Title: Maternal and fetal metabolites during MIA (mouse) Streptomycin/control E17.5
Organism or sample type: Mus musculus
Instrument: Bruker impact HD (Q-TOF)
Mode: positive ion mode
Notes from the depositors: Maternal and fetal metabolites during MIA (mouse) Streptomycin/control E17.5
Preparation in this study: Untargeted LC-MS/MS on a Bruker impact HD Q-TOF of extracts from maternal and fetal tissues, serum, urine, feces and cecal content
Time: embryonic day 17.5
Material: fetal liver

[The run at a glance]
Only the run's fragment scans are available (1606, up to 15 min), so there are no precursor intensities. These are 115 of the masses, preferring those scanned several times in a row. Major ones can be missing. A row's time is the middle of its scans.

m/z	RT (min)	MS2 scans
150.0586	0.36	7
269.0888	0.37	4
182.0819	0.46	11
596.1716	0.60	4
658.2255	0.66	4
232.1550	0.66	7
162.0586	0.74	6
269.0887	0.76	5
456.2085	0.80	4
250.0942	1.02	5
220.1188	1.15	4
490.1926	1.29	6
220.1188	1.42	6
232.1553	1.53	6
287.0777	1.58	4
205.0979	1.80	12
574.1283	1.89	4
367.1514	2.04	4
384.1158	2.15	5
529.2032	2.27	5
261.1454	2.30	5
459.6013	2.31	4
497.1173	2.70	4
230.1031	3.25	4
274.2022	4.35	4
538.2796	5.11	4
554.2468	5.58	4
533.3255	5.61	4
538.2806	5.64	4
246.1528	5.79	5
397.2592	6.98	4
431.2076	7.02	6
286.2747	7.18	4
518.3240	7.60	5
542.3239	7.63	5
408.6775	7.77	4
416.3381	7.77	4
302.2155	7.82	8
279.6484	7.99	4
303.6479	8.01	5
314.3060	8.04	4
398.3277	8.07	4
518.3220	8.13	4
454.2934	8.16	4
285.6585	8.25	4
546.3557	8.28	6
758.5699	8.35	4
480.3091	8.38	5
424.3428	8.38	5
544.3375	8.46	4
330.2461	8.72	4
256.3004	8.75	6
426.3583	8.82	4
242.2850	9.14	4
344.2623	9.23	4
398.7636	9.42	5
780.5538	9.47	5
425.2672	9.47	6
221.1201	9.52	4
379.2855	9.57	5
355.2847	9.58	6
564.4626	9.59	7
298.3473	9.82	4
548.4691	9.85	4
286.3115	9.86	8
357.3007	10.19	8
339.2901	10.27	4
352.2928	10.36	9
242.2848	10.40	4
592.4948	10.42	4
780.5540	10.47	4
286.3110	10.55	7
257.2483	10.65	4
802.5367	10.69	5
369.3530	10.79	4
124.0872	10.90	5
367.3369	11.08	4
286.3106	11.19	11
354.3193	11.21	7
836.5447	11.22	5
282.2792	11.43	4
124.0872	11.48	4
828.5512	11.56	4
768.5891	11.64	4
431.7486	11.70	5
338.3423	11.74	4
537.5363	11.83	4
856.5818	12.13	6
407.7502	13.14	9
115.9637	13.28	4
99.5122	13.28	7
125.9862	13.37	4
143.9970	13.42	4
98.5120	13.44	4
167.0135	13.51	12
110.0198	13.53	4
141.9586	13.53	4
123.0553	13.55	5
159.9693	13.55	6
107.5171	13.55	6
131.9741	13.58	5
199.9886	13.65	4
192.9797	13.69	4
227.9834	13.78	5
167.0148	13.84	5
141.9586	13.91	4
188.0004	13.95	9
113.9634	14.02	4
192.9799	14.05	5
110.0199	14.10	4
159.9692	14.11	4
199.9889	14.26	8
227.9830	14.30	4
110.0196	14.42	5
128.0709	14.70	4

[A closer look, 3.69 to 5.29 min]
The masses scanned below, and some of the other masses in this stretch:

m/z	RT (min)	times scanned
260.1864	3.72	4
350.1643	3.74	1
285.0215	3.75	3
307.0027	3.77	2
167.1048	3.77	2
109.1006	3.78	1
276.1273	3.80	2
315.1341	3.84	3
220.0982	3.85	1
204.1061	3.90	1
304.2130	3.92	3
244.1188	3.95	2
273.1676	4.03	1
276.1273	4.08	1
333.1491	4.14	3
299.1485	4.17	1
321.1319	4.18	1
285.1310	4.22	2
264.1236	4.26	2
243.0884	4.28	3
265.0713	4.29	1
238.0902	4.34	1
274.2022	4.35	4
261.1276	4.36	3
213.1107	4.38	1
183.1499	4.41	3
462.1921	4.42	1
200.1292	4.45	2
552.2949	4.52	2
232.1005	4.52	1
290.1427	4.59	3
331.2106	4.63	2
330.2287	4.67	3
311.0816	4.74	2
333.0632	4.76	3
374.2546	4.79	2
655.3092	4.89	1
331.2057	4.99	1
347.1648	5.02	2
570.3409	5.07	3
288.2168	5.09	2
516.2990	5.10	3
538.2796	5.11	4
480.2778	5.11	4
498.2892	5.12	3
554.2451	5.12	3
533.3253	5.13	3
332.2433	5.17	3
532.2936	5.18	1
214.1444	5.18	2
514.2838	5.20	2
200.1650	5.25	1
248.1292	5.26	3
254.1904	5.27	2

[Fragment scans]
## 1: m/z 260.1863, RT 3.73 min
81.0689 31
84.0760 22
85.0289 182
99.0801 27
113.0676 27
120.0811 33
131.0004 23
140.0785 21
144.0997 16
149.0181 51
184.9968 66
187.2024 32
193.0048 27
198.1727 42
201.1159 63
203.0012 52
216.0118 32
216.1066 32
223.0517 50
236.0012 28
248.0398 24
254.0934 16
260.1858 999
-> Composition C13H26NO4+; not identified further.

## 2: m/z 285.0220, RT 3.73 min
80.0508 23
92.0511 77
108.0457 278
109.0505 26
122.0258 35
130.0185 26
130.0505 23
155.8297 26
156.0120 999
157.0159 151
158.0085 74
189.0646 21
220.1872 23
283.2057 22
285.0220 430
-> Sulfachloropyridazine, Nc1ccc(S(=O)(=O)Nc2ccc(Cl)nn2)cc1 or a close isomer (C10H9ClN4O2S, [M+H]+). Confidence 0.93. Class: Benzene and substituted derivatives.
Possible structures for C10H9ClN4O2S [M+H]+ (probability):
- Sulfachloropyridazine, Nc1ccc(S(=O)(=O)Nc2ccc(Cl)nn2)cc1 (0.44)
- Sulfaclozine, Nc1ccc(S(=O)(=O)Nc2cncc(Cl)n2)cc1 (0.04)
- something else (0.52)
Annotated peaks:
- 285.0220: C10H10ClN4O2S+ (precursor)
- 156.0120: C6H6NO2S+
- 108.0457: C6H6NO+

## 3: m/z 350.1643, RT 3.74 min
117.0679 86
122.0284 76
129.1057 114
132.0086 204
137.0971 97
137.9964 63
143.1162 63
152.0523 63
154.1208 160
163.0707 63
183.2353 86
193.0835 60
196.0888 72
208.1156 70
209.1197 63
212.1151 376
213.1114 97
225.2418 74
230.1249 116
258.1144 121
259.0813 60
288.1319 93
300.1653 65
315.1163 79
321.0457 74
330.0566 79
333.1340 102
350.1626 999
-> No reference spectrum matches. Formula: undetermined. Fragments with one fitting formula: 137.0971 C9H13O+.

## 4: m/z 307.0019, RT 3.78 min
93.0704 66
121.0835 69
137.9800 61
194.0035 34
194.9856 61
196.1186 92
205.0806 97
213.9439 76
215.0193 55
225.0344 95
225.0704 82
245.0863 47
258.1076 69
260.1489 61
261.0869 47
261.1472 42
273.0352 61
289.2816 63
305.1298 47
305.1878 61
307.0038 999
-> Appears at about the same time as scan 2, and the two masses fit one molecule, C10H9ClN4O2S, as [M+H]+ there and [M+Na]+ here. That would make the ion C10H9ClN4NaO2S+.

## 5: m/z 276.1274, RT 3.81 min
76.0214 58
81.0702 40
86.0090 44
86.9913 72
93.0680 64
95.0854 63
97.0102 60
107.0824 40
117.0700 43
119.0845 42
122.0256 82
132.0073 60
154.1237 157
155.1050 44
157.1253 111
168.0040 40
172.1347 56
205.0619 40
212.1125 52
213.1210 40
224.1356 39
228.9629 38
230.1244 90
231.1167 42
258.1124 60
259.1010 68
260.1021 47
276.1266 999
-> Tentative composition C12H22NO4S+. A better scan would help confirm this.

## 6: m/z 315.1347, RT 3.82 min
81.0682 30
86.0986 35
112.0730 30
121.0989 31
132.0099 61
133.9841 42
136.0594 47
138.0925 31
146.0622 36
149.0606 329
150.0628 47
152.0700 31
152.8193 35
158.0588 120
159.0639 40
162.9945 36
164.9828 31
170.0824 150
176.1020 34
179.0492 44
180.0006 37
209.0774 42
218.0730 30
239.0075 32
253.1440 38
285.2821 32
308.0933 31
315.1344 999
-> Tentative composition C17H19N2O4+. Confidence 0.55.
Annotated peaks:
- 315.1344: C17H19N2O4+ (precursor)
- 179.0492: C13H7O+
- 170.0824: C8H12NO3+
- 158.0588: C10H8NO+
- 152.0700: C8H10NO2+
- 149.0606: C9H9O2+
- 138.0925: C8H12NO+
- 136.0594: C4H10NO4+

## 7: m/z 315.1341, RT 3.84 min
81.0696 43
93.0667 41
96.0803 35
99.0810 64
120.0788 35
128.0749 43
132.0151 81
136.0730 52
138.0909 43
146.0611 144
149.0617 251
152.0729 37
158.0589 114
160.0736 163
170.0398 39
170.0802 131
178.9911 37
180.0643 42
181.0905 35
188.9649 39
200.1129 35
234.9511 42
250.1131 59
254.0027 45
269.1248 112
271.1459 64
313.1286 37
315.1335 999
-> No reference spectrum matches. Formula: undetermined. Fragments with one fitting formula: 81.0696 C6H9+.

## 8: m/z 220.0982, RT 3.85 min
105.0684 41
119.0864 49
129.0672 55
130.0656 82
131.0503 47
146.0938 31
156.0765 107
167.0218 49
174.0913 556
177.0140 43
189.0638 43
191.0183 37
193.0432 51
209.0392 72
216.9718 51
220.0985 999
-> Tentative composition C12H14NO3+. A better scan would help confirm this. Confidence 0.84.
Annotated peaks:
- 220.0985: C12H14NO3+ (precursor)
- 174.0913: C11H12NO+ (CH2O2 lost)
- 131.0503: C9H7O+ (C3H7NO2 lost)
- 130.0656: C9H8N+ (C3H6O3 lost)
- 119.0864: C9H11+
- 105.0684: C8H9+

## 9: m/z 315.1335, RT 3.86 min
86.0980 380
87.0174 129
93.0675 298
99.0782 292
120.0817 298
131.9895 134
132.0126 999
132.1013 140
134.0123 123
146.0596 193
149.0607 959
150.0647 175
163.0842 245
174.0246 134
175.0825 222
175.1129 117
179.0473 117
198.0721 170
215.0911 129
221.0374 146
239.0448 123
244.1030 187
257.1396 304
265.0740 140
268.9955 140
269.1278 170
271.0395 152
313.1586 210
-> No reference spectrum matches. Formula: undetermined. Neutral losses: CH2O2 to 269.1278. Fragments with one fitting formula: 120.0817 C8H10N+.

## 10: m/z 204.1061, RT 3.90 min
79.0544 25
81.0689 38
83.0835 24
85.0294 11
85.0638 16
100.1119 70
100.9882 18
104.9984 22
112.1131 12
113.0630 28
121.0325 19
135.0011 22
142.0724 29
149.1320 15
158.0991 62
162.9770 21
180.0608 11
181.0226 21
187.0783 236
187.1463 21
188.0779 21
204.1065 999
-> C9H18NO2S+; most likely C9H17NO2S as [M+H]+. No structure assigned. Confidence 0.93. Class: Carboxylic acids and derivatives.
Possible structures for C9H17NO2S [M+H]+ (probability):
- 2-pentyl-1,3-thiazolidine-4-carboxylic acid, CCCCCC1NC(C(=O)O)CS1 (0.25)
- 2-pentan-2-yl-1,3-thiazolidine-4-carboxylic acid, CCCC(C)C1NC(C(=O)O)CS1 (0.10)
- CC(C)CCC1NC(C(=O)O)CS1 (in silico) (0.06)
- something else (0.59)
Annotated peaks:
- 204.1065: C9H18NO2S+ (precursor)
- 187.0783: C9H15O2S+ (NH3 lost)
- 158.0991: C8H16NS+ (CH2O2 lost)
- 121.0325: C4H9O2S+ (C5H9N lost)
- 112.1131: C7H14N+ (C2H4O2S lost)
- 100.1119: C6H14N+
- 85.0638: C5H9O+
- 85.0294: C4H5O2+
- 81.0689: C6H9+
- 79.0544: C6H7+

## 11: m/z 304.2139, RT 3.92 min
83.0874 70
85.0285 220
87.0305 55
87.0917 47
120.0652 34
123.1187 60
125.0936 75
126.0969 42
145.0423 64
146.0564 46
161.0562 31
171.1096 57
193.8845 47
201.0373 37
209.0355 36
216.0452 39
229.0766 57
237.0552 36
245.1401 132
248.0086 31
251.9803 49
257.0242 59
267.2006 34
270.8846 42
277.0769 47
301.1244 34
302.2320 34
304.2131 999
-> Composition C15H30NO5+; not identified further. A better scan would help confirm this.

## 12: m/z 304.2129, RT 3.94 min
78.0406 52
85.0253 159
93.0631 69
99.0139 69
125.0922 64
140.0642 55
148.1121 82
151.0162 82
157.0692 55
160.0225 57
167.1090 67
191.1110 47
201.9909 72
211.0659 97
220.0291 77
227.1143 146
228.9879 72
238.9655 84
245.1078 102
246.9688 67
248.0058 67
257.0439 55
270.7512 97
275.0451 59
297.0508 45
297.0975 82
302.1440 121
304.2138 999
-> Composition C15H30NO5+; not identified further. A better scan would help confirm this.

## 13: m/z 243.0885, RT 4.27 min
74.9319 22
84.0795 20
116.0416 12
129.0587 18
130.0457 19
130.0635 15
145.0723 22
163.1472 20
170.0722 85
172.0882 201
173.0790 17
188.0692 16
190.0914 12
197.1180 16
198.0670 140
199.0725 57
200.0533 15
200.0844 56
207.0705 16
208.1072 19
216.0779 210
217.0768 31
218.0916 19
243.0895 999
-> Formula C12H10N4O2, ion [M+H]+. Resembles lumichrome (Cc1cc2nc3[nH]c(=O)[nH]c(=O)c3nc2cc1C) but not peak for peak; possibly an isomer. (Organoheterocyclic compounds / Pteridines and derivatives).
Annotated peaks:
- 243.0895: C12H11N4O2+ (precursor)
- 216.0779: C11H10N3O2+ (HCN lost)
- 198.0670: C11H8N3O+ (CH3NO lost)
- 172.0882: C10H10N3+ (C2HNO2 lost)

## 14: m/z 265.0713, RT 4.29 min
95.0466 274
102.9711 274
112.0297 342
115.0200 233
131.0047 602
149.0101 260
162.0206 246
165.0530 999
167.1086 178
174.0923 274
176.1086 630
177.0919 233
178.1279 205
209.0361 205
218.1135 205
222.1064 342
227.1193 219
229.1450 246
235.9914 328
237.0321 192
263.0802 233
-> Appears at about the same time as scan 13, and the two masses fit one molecule, C12H10N4O2, as [M+H]+ there and [M+Na]+ here. That would make the ion C12H10N4NaO2+.

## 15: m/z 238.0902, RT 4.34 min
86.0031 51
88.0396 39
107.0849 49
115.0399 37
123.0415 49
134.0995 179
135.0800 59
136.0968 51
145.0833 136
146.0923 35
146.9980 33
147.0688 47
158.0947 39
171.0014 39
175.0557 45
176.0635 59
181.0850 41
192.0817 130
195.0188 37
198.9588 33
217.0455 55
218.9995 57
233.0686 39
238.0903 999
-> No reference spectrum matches. Formula: undetermined. Fragments with one fitting formula: 136.0968 C5H14NO3+, 88.0396 C3H6NO2+.

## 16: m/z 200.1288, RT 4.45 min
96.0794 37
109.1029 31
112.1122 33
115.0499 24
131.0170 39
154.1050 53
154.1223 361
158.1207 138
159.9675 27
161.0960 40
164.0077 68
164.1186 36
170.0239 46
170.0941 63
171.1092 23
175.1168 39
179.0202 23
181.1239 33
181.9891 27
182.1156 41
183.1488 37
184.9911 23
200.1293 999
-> Composition C10H18NO3+; not identified further.

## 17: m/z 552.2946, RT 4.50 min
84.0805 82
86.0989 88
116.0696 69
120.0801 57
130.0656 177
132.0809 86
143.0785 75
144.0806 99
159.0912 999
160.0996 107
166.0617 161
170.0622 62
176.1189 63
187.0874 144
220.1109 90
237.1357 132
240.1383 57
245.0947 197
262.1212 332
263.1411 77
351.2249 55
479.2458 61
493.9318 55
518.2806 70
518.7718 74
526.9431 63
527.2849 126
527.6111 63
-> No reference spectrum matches. Formula: undetermined. Fragments with one fitting formula: 144.0806 C10H10N+, 132.0809 C9H10N+, 130.0656 C9H8N+, 116.0696 C5H10NO2+, 84.0805 C5H10N+.

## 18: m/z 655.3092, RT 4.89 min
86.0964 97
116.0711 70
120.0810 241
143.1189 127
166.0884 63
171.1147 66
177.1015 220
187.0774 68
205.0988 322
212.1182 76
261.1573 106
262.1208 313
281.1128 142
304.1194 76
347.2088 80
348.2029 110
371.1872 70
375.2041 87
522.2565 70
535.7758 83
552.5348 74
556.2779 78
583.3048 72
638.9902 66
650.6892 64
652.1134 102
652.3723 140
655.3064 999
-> Tentative composition C32H43N6O9+. Confidence 0.67.
Possible structures for C32H42N6O9 [M+H]+ (probability):
- CC(C)CC(NC(=O)CNC(=O)C(Cc1ccccc1)NC(=O)CN)C(=O)NC(Cc1ccccc1)C(=O)NC(CC(=O)O)C(=O)O (0.39)
- CC(C)C(NC(=O)C(Cc1ccccc1)NC(=O)C(CCC(=O)O)NC(=O)C(N)Cc1ccccc1)C(=O)NCC(=O)NCC(=O)O (0.05)
- something else (0.56)
Annotated peaks:
- 655.3064: C32H43N6O9+ (precursor)
- 556.2779: C28H38N5O7+ (C4H5NO2 lost)
- 212.1182: C13H14N3+
- 205.0988: C11H13N2O2+
- 177.1015: C10H13N2O+
- 143.1189: C7H15N2O+
- 120.0810: C8H10N+
- 116.0711: C5H10NO2+
- 86.0964: C5H12N+

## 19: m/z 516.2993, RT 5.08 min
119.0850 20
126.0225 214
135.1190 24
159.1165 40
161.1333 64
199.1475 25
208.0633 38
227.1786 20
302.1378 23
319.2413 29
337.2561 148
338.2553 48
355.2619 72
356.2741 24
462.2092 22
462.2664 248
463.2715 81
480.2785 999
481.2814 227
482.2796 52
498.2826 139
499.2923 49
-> Formula C26H45NO7S, ion [M+H]+. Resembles taurohyocholic acid (CC(CCC(=O)NCCS(=O)(=O)O)C1CCC2C3C(O)C(O)C4CC(O)CCC4(C)C3CCC12C) but not peak for peak; possibly an isomer. Compound class: Lipids and lipid-like molecules > Steroids and steroid derivatives.
Annotated peaks:
- 480.2785: C26H42NO5S+ (2 H2O lost)
- 462.2664: C26H40NO4S+ (3 H2O lost)
- 355.2619: C24H35O2+
- 338.2553: C16H36NO6+
- 319.2413: C24H31+
- 126.0225: C2H8NO3S+

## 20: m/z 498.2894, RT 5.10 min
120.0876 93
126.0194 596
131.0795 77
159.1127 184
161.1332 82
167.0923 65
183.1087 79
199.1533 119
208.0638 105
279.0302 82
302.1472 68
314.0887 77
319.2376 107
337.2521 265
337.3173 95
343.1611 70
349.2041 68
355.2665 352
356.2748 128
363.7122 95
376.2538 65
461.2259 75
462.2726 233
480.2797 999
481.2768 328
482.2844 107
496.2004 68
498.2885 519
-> Appears at about the same time as scan 19, and the two masses fit one molecule, C26H45NO7S, as [M+H]+ there and [M+H-H2O]+ here. So this ion is probably C26H44NO6S+.
Annotated peaks:
- 498.2885: C26H44NO6S+ (precursor)
- 480.2797: C26H42NO5S+ (H2O lost)
- 376.2538: C19H38NO4S+
- 355.2665: C21H39O2S+
- 349.2041: C17H33O5S+
- 337.2521: C24H33O+
- 208.0638: C7H14NO4S+
- 167.0923: C6H15O5+
- 161.1332: C12H17+
- 126.0194: C5H4NO3+

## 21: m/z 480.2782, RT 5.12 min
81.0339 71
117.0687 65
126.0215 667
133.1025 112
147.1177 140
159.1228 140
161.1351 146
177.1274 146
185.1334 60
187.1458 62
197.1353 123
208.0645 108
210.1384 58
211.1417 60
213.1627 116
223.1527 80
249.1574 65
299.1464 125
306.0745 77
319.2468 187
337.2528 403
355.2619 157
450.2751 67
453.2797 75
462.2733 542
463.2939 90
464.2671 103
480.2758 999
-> Comes out with scan 19, and together they fit one molecule, C26H45NO7S, as [M+H]+ there and [M+H-2H2O]+ here. So this ion is probably C26H42NO5S+.
Annotated peaks:
- 480.2758: C26H42NO5S+ (precursor)
- 355.2619: C24H35O2+
- 213.1627: C16H21+
- 208.0645: C7H14NO4S+
- 197.1353: C12H21S+
- 185.1334: C14H17+
- 177.1274: C12H17O+
- 161.1351: C9H21S+
- 147.1177: C11H15+
- 126.0215: C2H8NO3S+
- 117.0687: C9H9+
- 81.0339: C5H5O+

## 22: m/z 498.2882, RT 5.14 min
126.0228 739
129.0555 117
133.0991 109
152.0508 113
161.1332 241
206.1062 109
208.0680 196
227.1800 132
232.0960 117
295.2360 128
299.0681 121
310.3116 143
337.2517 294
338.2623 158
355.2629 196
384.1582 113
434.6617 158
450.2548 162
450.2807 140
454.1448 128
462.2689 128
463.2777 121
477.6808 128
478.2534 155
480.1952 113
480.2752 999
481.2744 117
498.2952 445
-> Comes out with scan 19, and together they fit one molecule, C26H45NO7S, as [M+H]+ there and [M+H-H2O]+ here. The ion is then C26H44NO6S+.
Annotated peaks:
- 480.2752: C26H42NO5S+ (H2O lost)
- 462.2689: C26H40NO4S+ (2 H2O lost)
- 355.2629: C24H35O2+
- 337.2517: C24H33O+
- 310.3116: C20H40NO+
- 232.0960: C13H14NO3+
- 227.1800: C17H23+
- 161.1332: C12H17+
- 152.0508: C11H6N+
- 129.0555: C6H9O3+
- 126.0228: C2H8NO3S+

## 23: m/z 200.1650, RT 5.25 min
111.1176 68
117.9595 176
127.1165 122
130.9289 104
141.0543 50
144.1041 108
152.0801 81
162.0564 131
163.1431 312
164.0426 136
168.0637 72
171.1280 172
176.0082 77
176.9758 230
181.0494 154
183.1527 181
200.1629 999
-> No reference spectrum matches. Formula: undetermined. Fragments with one fitting formula: 111.1176 C8H15+.

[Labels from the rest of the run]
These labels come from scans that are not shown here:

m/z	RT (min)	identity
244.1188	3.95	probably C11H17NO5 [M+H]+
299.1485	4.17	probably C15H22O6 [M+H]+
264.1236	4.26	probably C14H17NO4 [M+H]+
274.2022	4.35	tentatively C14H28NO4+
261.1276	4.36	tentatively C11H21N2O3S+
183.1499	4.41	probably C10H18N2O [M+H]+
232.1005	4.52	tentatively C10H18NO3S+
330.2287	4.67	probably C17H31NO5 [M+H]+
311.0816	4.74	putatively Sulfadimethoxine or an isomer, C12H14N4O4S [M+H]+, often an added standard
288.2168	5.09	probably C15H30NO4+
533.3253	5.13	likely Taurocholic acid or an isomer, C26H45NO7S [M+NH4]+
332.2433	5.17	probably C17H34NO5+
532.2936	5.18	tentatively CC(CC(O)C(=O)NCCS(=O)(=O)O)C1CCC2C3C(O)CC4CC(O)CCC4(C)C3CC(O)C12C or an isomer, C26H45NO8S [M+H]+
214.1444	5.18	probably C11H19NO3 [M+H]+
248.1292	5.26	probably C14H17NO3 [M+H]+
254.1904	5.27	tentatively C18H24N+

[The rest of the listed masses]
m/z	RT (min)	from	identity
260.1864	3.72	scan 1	probably C13H26NO4+
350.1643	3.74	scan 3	no label
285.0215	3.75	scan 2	Sulfachloropyridazine or an isomer, C10H9ClN4O2S [M+H]+, often an added standard
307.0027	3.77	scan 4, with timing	probably [M+Na]+ of the molecule that gives 285.0215 (Sulfachloropyridazine or an isomer), often an added standard
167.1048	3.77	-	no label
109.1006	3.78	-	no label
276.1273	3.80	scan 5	tentatively C12H22NO4S+
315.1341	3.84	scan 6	tentatively C17H19N2O4+
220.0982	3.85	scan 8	tentatively C12H14NO3+
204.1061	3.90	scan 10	probably C9H17NO2S [M+H]+
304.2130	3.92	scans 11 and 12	probably C15H30NO5+
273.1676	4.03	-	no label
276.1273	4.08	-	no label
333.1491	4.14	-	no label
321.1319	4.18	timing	probably [M+Na]+ of the molecule that gives 299.1485 (C15H22O6)
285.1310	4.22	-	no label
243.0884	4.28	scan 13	tentatively lumichrome or an isomer, C12H10N4O2 [M+H]+
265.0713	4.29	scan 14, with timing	probably [M+Na]+ of the molecule that gives 243.0884 (tentatively lumichrome or an isomer)
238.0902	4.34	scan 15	no label
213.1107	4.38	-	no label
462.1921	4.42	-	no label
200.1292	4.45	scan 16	probably C10H18NO3+
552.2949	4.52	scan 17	no label
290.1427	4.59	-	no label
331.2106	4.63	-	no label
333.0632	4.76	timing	probably [M+Na]+ of the molecule that gives 311.0816 (putatively Sulfadimethoxine or an isomer), often an added standard
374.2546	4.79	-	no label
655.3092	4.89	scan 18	tentatively C32H43N6O9+
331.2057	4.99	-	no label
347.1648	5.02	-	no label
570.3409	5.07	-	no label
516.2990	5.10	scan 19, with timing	tentatively taurohyocholic acid or an isomer, C26H45NO7S [M+H]+, though it may just be [M+H]+ of the molecule that gives 533.3253 (likely Taurocholic acid or an isomer)
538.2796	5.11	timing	probably [M+Na]+ of the molecule that gives 533.3253 (likely Taurocholic acid or an isomer)
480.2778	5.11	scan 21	C26H42NO5S+
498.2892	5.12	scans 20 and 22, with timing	probably [M+H-H2O]+ of the molecule that gives 533.3253 (likely Taurocholic acid or an isomer)
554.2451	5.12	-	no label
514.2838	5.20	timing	probably [M+H-H2O]+ of the molecule that gives 532.2936 (C26H45NO8S)
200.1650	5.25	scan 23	no label

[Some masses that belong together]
- At 3.75 min, 2 masses probably come from one molecule, Sulfachloropyridazine or an isomer (C10H9ClN4O2S), often an added standard: 285.0215 [M+H]+ and 307.0027 [M+Na]+.
- At 4.17 min, 2 masses probably come from one molecule, C15H22O6: 299.1485 [M+H]+ and 321.1319 [M+Na]+.
- At 4.28 min, 2 masses probably come from one molecule, tentatively lumichrome or an isomer (C12H10N4O2): 243.0884 [M+H]+ and 265.0713 [M+Na]+.
- At 4.74 min, 2 masses probably come from one molecule, putatively Sulfadimethoxine or an isomer (C12H14N4O4S), often an added standard: 311.0816 [M+H]+ and 333.0632 [M+Na]+.
- At 5.13 min, 3 masses probably come from one molecule, likely Taurocholic acid or an isomer (C26H45NO7S): 533.3253 [M+NH4]+, 538.2796 [M+Na]+ and 498.2892 [M+H-H2O]+.
- At 5.18 min, 2 masses probably come from one molecule, tentatively CC(CC(O)C(=O)NCCS(=O)(=O)O)C1CCC2C3C(O)CC4CC(O)CCC4(C)C3CC(O)C12C or an isomer (C26H45NO8S): 532.2936 [M+H]+ and 514.2838 [M+H-H2O]+.